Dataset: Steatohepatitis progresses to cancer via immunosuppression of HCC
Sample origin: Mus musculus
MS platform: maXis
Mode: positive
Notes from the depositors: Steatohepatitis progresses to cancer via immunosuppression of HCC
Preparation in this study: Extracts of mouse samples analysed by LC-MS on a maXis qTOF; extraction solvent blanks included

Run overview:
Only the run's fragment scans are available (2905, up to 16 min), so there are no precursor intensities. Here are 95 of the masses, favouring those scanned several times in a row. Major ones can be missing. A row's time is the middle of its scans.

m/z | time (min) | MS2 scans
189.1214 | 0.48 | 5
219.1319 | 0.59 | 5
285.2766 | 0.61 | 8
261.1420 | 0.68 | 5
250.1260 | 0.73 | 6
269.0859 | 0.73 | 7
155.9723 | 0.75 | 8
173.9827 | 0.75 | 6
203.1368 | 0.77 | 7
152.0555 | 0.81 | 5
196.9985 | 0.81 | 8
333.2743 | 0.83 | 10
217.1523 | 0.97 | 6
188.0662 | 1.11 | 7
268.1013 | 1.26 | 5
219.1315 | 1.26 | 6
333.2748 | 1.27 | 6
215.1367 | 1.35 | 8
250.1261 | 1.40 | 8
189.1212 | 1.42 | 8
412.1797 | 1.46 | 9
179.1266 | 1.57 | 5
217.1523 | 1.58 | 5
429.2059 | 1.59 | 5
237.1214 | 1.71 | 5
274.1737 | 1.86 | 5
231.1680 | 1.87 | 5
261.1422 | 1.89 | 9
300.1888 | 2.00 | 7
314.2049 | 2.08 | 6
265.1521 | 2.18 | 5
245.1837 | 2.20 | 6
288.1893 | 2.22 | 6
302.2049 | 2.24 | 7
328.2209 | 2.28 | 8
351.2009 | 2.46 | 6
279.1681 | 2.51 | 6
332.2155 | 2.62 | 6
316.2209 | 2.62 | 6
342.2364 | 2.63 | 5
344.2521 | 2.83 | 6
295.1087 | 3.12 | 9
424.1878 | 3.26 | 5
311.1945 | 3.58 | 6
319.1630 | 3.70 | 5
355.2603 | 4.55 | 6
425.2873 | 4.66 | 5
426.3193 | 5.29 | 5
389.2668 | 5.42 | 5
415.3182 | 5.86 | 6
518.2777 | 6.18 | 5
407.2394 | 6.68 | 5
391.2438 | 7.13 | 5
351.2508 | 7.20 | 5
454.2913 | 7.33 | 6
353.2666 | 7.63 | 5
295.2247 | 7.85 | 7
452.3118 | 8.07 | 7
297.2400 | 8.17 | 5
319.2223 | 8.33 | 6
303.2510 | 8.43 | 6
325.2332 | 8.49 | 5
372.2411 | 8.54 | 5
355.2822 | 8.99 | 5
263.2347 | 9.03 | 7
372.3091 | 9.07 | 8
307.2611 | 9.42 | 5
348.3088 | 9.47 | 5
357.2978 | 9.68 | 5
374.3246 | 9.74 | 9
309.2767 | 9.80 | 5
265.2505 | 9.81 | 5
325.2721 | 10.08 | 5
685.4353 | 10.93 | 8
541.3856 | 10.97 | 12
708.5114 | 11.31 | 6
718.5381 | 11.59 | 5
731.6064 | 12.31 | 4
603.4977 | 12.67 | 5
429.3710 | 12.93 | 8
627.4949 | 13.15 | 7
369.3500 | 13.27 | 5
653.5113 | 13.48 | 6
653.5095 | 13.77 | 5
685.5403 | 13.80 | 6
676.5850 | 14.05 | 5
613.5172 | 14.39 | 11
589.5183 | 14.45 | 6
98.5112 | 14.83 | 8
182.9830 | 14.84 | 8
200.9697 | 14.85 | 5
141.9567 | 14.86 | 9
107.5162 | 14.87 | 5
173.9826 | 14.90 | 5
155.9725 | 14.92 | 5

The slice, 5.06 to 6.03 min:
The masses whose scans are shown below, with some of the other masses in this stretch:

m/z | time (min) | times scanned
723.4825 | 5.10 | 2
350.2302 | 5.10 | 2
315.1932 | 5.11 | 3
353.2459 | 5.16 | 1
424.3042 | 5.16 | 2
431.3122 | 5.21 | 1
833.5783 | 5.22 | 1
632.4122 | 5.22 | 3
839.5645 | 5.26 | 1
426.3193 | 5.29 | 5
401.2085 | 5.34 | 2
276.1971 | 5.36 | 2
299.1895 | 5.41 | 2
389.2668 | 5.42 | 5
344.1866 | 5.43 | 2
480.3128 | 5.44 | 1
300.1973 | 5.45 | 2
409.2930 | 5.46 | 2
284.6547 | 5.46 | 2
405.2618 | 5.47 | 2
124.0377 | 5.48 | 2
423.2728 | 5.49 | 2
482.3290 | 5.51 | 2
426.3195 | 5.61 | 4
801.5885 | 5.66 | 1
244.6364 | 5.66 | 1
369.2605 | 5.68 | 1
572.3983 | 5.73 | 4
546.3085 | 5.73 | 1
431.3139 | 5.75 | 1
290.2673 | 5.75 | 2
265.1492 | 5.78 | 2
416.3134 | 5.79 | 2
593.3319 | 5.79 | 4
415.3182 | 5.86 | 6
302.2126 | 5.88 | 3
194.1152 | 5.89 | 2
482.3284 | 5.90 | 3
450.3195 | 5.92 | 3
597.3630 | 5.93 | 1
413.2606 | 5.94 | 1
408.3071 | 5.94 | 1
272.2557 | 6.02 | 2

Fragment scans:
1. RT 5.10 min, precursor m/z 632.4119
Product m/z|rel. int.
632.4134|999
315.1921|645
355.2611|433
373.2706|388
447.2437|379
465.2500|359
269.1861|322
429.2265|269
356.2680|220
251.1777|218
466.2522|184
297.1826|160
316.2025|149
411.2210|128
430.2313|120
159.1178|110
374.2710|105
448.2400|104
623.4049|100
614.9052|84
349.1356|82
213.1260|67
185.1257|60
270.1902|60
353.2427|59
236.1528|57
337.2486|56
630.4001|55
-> Tentative composition C36H58NO8+. This scan alone may not settle the call.
Fragment ions:
213.1260 = C15H17O+
251.1777 = C19H23+
269.1861 = C19H25O+
297.1826 = C20H25O2+
315.1921 = C20H27O3+
316.2025 = C23H26N+
337.2486 = C24H33O+
353.2427 = C24H33O2+
355.2611 = C24H35O2+
373.2706 = C24H37O3+
429.2265 = C25H33O6+
632.4134 = C36H58NO8+ precursor

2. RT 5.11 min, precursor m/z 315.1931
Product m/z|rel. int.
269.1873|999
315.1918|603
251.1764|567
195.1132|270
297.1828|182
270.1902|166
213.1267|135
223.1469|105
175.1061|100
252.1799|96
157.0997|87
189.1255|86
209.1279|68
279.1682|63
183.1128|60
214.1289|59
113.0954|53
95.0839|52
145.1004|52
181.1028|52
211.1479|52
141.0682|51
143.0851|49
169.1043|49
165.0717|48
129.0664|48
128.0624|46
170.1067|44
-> Composition C20H27O3+; not identified further.
Fragment ions:
95.0839 = C7H11+
113.0954 = C7H13O+
141.0682 = C11H9+
143.0851 = C11H11+
145.1004 = C11H13+
157.0997 = C12H13+
189.1255 = C13H17O+
195.1132 = C15H15+
211.1479 = C16H19+
213.1267 = C15H17O+
223.1469 = C17H19+ (loss of C3H8O3)
251.1764 = C19H23+ (loss of CH2O2 + H2O)
269.1873 = C19H25O+ (loss of CH2O2)
297.1828 = C20H25O2+ (loss of H2O)
315.1918 = C20H27O3+ precursor

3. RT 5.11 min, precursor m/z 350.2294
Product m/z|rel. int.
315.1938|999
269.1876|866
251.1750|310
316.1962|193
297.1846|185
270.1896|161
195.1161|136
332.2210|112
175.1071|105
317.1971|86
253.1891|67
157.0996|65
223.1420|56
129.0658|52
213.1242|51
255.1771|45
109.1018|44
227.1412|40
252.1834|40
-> Tentatively CC(C)(O)c1ccc2c(c1)C(O)CC1C(C)(C(=O)O)CCCC21C or a related isomer (C20H28O4, [M+NH4]+).
Chance of each structure for C20H28O4 [M+NH4]+:
CC(C)(O)c1ccc2c(c1)C(O)CC1C(C)(C(=O)O)CCCC21C (0.27)
CC(CO)c1ccc2c(c1)C(O)CC1C(C)(C(=O)O)CCCC21C (0.12)
1beta,7beta-Dihydroxydehydroabietic acid, CC(C)c1ccc2c(c1)C(O)CC1C(C)(C(=O)O)CCC(O)C21C (0.05)
CC(C)(O)c1ccc2c(c1)CCC1C(C)(C(=O)O)CCC(O)C21C (0.03)
CC(O)(CO)c1ccc2c(c1)CCC1C(C)(C(=O)O)CCCC21C (0.03)
other (0.50)
Fragment ions:
157.0996 = C12H13+
251.1750 = C19H23+
269.1876 = C19H25O+
297.1846 = C20H25O2+ (loss of 2 H2O + NH3)
315.1938 = C20H27O3+ (loss of H2O + NH3)
332.2210 = C20H30NO3+ (loss of H2O)

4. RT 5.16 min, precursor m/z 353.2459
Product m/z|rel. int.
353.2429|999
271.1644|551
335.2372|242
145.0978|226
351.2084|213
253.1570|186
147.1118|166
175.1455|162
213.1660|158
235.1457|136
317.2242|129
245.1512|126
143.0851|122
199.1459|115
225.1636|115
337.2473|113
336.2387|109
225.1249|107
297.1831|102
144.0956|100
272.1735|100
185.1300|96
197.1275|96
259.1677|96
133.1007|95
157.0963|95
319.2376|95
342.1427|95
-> Tentative composition C24H33O2+. Possibly formed in the source.
Fragment ions:
133.1007 = C10H13+
143.0851 = C11H11+
175.1455 = C13H19+
185.1300 = C14H17+
199.1459 = C15H19+
225.1249 = C16H17O+
225.1636 = C17H21+
235.1457 = C18H19+
245.1512 = C16H21O2+
253.1570 = C18H21O+
259.1677 = C17H23O2+ (loss of C7H10)
271.1644 = C18H23O2+ (loss of C6H10)
297.1831 = C20H25O2+ (loss of C4H8)
317.2242 = C24H29+ (loss of 2 H2O)
353.2429 = C24H33O2+ precursor

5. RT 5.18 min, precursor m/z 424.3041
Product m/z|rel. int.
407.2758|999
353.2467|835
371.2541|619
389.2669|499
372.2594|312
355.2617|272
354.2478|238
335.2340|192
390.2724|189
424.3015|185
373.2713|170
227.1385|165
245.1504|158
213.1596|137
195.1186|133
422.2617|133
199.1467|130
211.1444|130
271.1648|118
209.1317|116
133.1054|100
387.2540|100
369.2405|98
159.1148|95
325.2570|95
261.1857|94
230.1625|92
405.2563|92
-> [M+NH4]+ of C24H38O5; probably 3-alpha-7-beta-12-keto, CC(CCC(=O)O)C1CCC2C3C(O)CC4CC(O)CCC4(C)C3CC(=O)C12C or a near isomer. Likely class: Steroids and steroid derivatives.
Chance of each structure for C24H38O5 [M+NH4]+:
3-alpha-7-beta-12-keto, CC(CCC(=O)O)C1CCC2C3C(O)CC4CC(O)CCC4(C)C3CC(=O)C12C (0.47)
3alpha,12beta-Dihydroxy-11-oxo-5beta-cholan-24-oic Acid, CC(CCC(=O)O)C1CCC2C3CCC4CC(O)CCC4(C)C3C(=O)C(O)C12C (0.03)
other (0.50)
Fragment ions:
159.1148 = C12H15+
199.1467 = C15H19+
209.1317 = C16H17+
211.1444 = C16H19+
213.1596 = C16H21+
335.2340 = C24H31O+
353.2467 = C24H33O2+
371.2541 = C24H35O3+ (loss of 2 H2O + NH3)
389.2669 = C24H37O4+ (loss of H2O + NH3)
407.2758 = C24H39O5+ (loss of NH3)
424.3015 = C24H42NO5+ precursor

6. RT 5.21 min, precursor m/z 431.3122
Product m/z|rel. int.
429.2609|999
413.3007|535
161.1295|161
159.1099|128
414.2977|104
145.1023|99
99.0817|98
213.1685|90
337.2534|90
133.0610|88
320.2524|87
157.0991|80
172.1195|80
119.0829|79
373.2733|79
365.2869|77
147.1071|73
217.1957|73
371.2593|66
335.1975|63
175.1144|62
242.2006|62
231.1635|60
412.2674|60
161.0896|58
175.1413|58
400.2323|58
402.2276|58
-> Composition C27H43O4+; not identified further. This scan alone may not settle the call.

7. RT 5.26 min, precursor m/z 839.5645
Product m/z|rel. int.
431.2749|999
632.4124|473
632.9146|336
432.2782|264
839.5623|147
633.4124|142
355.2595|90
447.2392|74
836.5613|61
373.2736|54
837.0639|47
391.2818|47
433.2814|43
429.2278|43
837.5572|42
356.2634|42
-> Composition C48H80NaO10+; not identified further. Likely class: Steroids and steroid derivatives.
Fragment ions:
373.2736 = C24H37O3+
633.4124 = C38H58NaO6+

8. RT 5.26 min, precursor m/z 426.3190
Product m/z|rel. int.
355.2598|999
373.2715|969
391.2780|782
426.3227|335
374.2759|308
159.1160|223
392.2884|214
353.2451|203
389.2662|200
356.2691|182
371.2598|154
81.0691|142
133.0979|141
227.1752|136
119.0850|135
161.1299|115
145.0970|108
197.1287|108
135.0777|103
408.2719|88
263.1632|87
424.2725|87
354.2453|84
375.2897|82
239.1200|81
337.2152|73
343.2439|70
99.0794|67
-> [M+NH4]+ of C24H40O5; probably cholic acid, CC(CCC(=O)O)C1CCC2C3C(O)CC4CC(O)CCC4(C)C3CC(O)C12C or a near isomer. Likely class: Steroids and steroid derivatives.
Chance of each structure for C24H40O5 [M+NH4]+:
cholic acid, CC(CCC(=O)O)C1CCC2C3C(O)CC4CC(O)CCC4(C)C3CC(O)C12C (0.28)
3alpha,11beta,12beta-Trihydroxy-5beta-cholan-24-oic Acid, CC(CCC(=O)O)C1CCC2C3CCC4CC(O)CCC4(C)C3C(O)C(O)C12C (0.09)
Muricholic acid, CC(CCC(=O)O)C1CCC2C3C(O)C(O)C4CC(O)CCC4(C)C3CCC12C (0.08)
1,3,12-Trihydroxycholan-24-oic acid, CC(CCC(=O)O)C1CCC2C3CCC4CC(O)CC(O)C4(C)C3CC(O)C12C (0.08)
6a,12a-Dihydroxylithocholic acid, CC(CCC(=O)O)C1CCC2C3CC(O)C4CC(O)CCC4(C)C3CC(O)C12C (0.06)
other (0.41)
Fragment ions:
81.0691 = C6H9+
99.0794 = C6H11O+
119.0850 = C9H11+
135.0777 = C9H11O+
159.1160 = C12H15+
161.1299 = C12H17+
197.1287 = C15H17+
227.1752 = C17H23+
343.2439 = C19H35O5+ (loss of C5H9N)
355.2598 = C24H35O2+
373.2715 = C24H37O3+ (loss of 2 H2O + NH3)
391.2780 = C24H39O4+ (loss of H2O + NH3)

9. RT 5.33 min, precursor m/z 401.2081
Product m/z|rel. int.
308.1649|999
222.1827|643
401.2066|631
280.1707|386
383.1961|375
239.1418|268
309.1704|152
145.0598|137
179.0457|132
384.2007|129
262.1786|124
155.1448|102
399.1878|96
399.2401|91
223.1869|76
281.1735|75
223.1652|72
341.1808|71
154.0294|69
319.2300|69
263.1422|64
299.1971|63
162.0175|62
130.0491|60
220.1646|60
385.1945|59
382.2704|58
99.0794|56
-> Likely formula C19H32N2O5S ([M+H]+, ion C19H33N2O5S+).
Fragment ions:
99.0794 = C6H11O+
130.0491 = C5H8NO3+
145.0598 = C5H9N2O3+
154.0294 = C7H8NOS+
222.1827 = C14H24NO+
280.1707 = C16H26NOS+
308.1649 = C17H26NO2S+ (loss of C2H7NO3)
383.1961 = C19H31N2O4S+ (loss of H2O)
401.2066 = C19H33N2O5S+ precursor

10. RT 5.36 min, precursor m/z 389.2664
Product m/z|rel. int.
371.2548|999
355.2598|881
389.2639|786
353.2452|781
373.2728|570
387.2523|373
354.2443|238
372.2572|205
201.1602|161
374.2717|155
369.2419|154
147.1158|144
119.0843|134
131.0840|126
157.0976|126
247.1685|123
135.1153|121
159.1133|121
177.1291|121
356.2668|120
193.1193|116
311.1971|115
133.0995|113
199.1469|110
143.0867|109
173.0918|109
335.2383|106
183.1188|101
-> Composition C24H37O4+; not identified further. Possibly formed in the source.

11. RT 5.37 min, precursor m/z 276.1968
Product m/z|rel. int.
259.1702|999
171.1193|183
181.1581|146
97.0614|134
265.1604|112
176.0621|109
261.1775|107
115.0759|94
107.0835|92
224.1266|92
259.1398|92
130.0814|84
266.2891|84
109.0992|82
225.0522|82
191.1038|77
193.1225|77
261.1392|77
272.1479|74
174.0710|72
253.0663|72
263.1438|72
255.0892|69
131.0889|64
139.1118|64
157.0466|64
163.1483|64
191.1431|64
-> Precursor loses NH3 to 259.1702. Fragments with one fitting formula: 139.1118 C9H15O+. Candidate ion formulas, none certain: C14H30NO2S+, score 0.41.

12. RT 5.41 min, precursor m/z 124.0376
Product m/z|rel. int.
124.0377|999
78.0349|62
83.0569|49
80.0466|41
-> Tentative composition C6H6NO2+. This scan alone may not settle the call.

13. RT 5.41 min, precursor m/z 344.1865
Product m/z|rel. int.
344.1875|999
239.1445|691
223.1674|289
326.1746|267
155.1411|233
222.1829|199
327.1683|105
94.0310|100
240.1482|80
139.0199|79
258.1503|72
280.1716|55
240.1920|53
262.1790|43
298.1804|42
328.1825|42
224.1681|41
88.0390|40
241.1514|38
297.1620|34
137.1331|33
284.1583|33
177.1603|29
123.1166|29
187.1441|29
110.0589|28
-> Likely formula C17H29NO4S ([M+H]+, ion C17H30NO4S+).
Fragment ions:
88.0390 = C3H6NO2+
94.0310 = C2H8NOS+
110.0589 = C6H8NO+
123.1166 = C9H15+
139.0199 = C7H7OS+
155.1411 = C10H19O+
177.1603 = C13H21+
222.1829 = C14H24NO+
223.1674 = C14H23O2+
239.1445 = C14H23OS+
240.1920 = C14H26NO2+
258.1503 = C13H24NO2S+ (loss of C4H6O2)
280.1716 = C16H26NOS+ (loss of CH2O2 + H2O)
298.1804 = C16H28NO2S+ (loss of CH2O2)
326.1746 = C17H28NO3S+ (loss of H2O)
344.1875 = C17H30NO4S+ precursor

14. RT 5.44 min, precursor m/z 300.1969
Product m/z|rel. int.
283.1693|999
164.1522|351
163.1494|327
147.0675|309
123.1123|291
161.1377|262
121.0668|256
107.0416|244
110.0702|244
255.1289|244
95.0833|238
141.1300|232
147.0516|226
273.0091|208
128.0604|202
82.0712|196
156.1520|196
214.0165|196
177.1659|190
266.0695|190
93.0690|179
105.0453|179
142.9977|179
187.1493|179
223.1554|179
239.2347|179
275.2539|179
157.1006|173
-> Tentative composition C16H30NO2S+. This scan alone may not settle the call.

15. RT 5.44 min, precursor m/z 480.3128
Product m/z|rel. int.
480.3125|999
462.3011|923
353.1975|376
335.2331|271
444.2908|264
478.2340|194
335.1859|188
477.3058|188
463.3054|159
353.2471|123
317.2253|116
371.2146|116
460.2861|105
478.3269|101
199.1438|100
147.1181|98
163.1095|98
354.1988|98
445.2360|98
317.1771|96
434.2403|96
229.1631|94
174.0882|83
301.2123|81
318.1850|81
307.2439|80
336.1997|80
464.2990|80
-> Tentative composition C27H46NO4S+. This scan alone may not settle the call.
Chance of each structure for C27H45NO4S [M+H]+:
CSCCNC(=O)CCC(C)C1CCC2C3C(=O)CC4CC(O)CCC4(C)C3CC(O)C12C (0.31)
other (0.69)
Fragment ions:
147.1181 = C8H19S+
163.1095 = C11H15O+
174.0882 = C11H12NO+
301.2123 = C20H29O2+
307.2439 = C20H35S+
317.1771 = C16H29O4S+
318.1850 = C19H28NOS+
335.2331 = C24H31O+
444.2908 = C27H42NO2S+ (loss of 2 H2O)
462.3011 = C27H44NO3S+ (loss of H2O)
480.3125 = C27H46NO4S+ precursor

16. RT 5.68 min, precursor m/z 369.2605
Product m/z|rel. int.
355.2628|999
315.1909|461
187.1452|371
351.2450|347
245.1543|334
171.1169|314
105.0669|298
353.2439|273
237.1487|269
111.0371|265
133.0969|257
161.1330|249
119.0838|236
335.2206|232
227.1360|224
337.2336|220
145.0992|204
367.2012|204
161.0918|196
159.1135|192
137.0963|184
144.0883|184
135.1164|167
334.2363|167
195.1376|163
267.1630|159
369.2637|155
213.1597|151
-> Precursor loses CH4O to 337.2336. Fragments with one fitting formula: 137.0963 C9H13O+, 135.1164 C10H15+.

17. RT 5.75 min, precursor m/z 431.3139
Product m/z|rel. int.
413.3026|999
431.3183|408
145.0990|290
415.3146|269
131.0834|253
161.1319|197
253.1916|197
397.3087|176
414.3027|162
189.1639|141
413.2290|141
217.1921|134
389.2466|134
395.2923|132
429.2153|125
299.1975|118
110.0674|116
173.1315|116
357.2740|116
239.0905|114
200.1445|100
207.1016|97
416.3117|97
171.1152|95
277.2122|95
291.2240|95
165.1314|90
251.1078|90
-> Composition C27H43O4+; not identified further.
Fragment ions:
131.0834 = C10H11+
145.0990 = C11H13+
161.1319 = C12H17+
171.1152 = C13H15+
173.1315 = C13H17+
189.1639 = C14H21+
207.1016 = C12H15O3+
217.1921 = C16H25+
253.1916 = C19H25+
277.2122 = C18H29O2+
299.1975 = C20H27O2+
357.2740 = C24H37O2+ (loss of C3H6O2)
395.2923 = C27H39O2+ (loss of 2 H2O)
413.3026 = C27H41O3+ (loss of H2O)

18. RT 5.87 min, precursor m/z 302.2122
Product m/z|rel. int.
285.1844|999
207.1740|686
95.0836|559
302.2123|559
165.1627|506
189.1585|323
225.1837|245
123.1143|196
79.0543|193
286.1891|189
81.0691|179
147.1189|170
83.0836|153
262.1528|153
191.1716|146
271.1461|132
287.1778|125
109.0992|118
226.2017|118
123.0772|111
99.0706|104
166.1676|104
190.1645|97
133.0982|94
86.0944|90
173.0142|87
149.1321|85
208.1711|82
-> Composition C16H32NO2S+; not identified further.
Fragment ions:
79.0543 = C6H7+
81.0691 = C6H9+
83.0836 = C6H11+
86.0944 = C5H12N+
95.0836 = C7H11+
109.0992 = C8H13+
123.1143 = C9H15+
147.1189 = C8H19S+
149.1321 = C11H17+
165.1627 = C12H21+
207.1740 = C14H23O+
225.1837 = C14H25O2+ (loss of C2H7NS)
285.1844 = C16H29O2S+ (loss of NH3)
302.2123 = C16H32NO2S+ precursor

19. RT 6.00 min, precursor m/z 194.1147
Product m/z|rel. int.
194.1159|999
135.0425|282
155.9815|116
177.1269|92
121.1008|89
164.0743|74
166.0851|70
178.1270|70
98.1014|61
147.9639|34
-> Tentative composition C11H16NO2+. This scan alone may not settle the call.

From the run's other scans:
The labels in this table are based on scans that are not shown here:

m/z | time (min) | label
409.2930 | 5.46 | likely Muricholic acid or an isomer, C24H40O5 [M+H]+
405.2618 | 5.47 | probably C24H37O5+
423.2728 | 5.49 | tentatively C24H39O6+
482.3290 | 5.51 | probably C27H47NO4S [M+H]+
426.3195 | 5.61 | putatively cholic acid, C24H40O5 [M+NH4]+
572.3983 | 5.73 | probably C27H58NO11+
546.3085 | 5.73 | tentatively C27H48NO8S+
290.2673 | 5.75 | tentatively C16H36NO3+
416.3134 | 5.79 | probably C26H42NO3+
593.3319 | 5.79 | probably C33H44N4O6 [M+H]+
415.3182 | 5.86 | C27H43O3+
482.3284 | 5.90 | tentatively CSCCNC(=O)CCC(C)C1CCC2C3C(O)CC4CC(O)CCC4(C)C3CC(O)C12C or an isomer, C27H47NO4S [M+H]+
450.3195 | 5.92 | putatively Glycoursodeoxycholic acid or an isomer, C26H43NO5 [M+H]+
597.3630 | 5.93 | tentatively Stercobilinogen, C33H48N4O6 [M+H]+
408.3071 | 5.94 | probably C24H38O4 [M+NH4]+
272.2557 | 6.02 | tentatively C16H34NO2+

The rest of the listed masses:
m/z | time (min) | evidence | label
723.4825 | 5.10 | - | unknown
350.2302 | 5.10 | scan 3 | tentatively CC(C)(O)c1ccc2c(c1)C(O)CC1C(C)(C(=O)O)CCCC21C or an isomer, C20H28O4 [M+NH4]+
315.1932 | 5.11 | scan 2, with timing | probably [M+H-H2O]+ of the molecule that gives 350.2302 (C20H28O4)
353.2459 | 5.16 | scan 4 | tentatively C24H33O2+
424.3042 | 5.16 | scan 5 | likely 3-alpha-7-beta-12-keto or an isomer, C24H38O5 [M+NH4]+
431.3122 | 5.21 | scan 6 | probably C27H43O4+
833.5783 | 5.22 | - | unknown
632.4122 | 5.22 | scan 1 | tentatively C36H58NO8+
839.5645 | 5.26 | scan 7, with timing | probably [2M+Na]+ of the molecule that gives 426.3193 (likely cholic acid or an isomer)
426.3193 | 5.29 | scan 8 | likely cholic acid or an isomer, C24H40O5 [M+NH4]+
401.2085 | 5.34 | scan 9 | probably C19H32N2O5S [M+H]+
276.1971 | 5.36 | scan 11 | unknown
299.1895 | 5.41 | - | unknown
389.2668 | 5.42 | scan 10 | probably C24H37O4+
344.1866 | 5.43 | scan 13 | probably C17H29NO4S [M+H]+
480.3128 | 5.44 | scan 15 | tentatively C27H46NO4S+
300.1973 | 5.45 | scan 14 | tentatively C16H30NO2S+
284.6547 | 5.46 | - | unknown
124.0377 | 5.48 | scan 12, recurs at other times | tentatively C6H6NO2+ (perhaps background, or a peak's tail)
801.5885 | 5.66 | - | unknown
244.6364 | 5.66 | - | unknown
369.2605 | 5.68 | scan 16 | unknown
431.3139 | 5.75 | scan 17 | C27H43O4+
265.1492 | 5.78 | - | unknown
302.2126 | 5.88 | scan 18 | C16H32NO2S+
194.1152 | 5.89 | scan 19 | tentatively C11H16NO2+
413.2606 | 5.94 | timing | probably [M+Na]+ of the molecule that gives 408.3071 (C24H38O4)

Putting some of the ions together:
- At 5.10 min, 2 masses probably come from one molecule, tentatively CC(C)(O)c1ccc2c(c1)C(O)CC1C(C)(C(=O)O)CCCC21C or an isomer (C20H28O4): 350.2302 [M+NH4]+ and 315.1932 [M+H-H2O]+.
- At 5.29 min, 2 masses probably come from one molecule, likely cholic acid or an isomer (C24H40O5): 426.3193 [M+NH4]+ and 839.5645 [2M+Na]+.
- At 5.94 min, 2 masses probably come from one molecule, C24H38O4: 408.3071 [M+NH4]+ and 413.2606 [M+Na]+.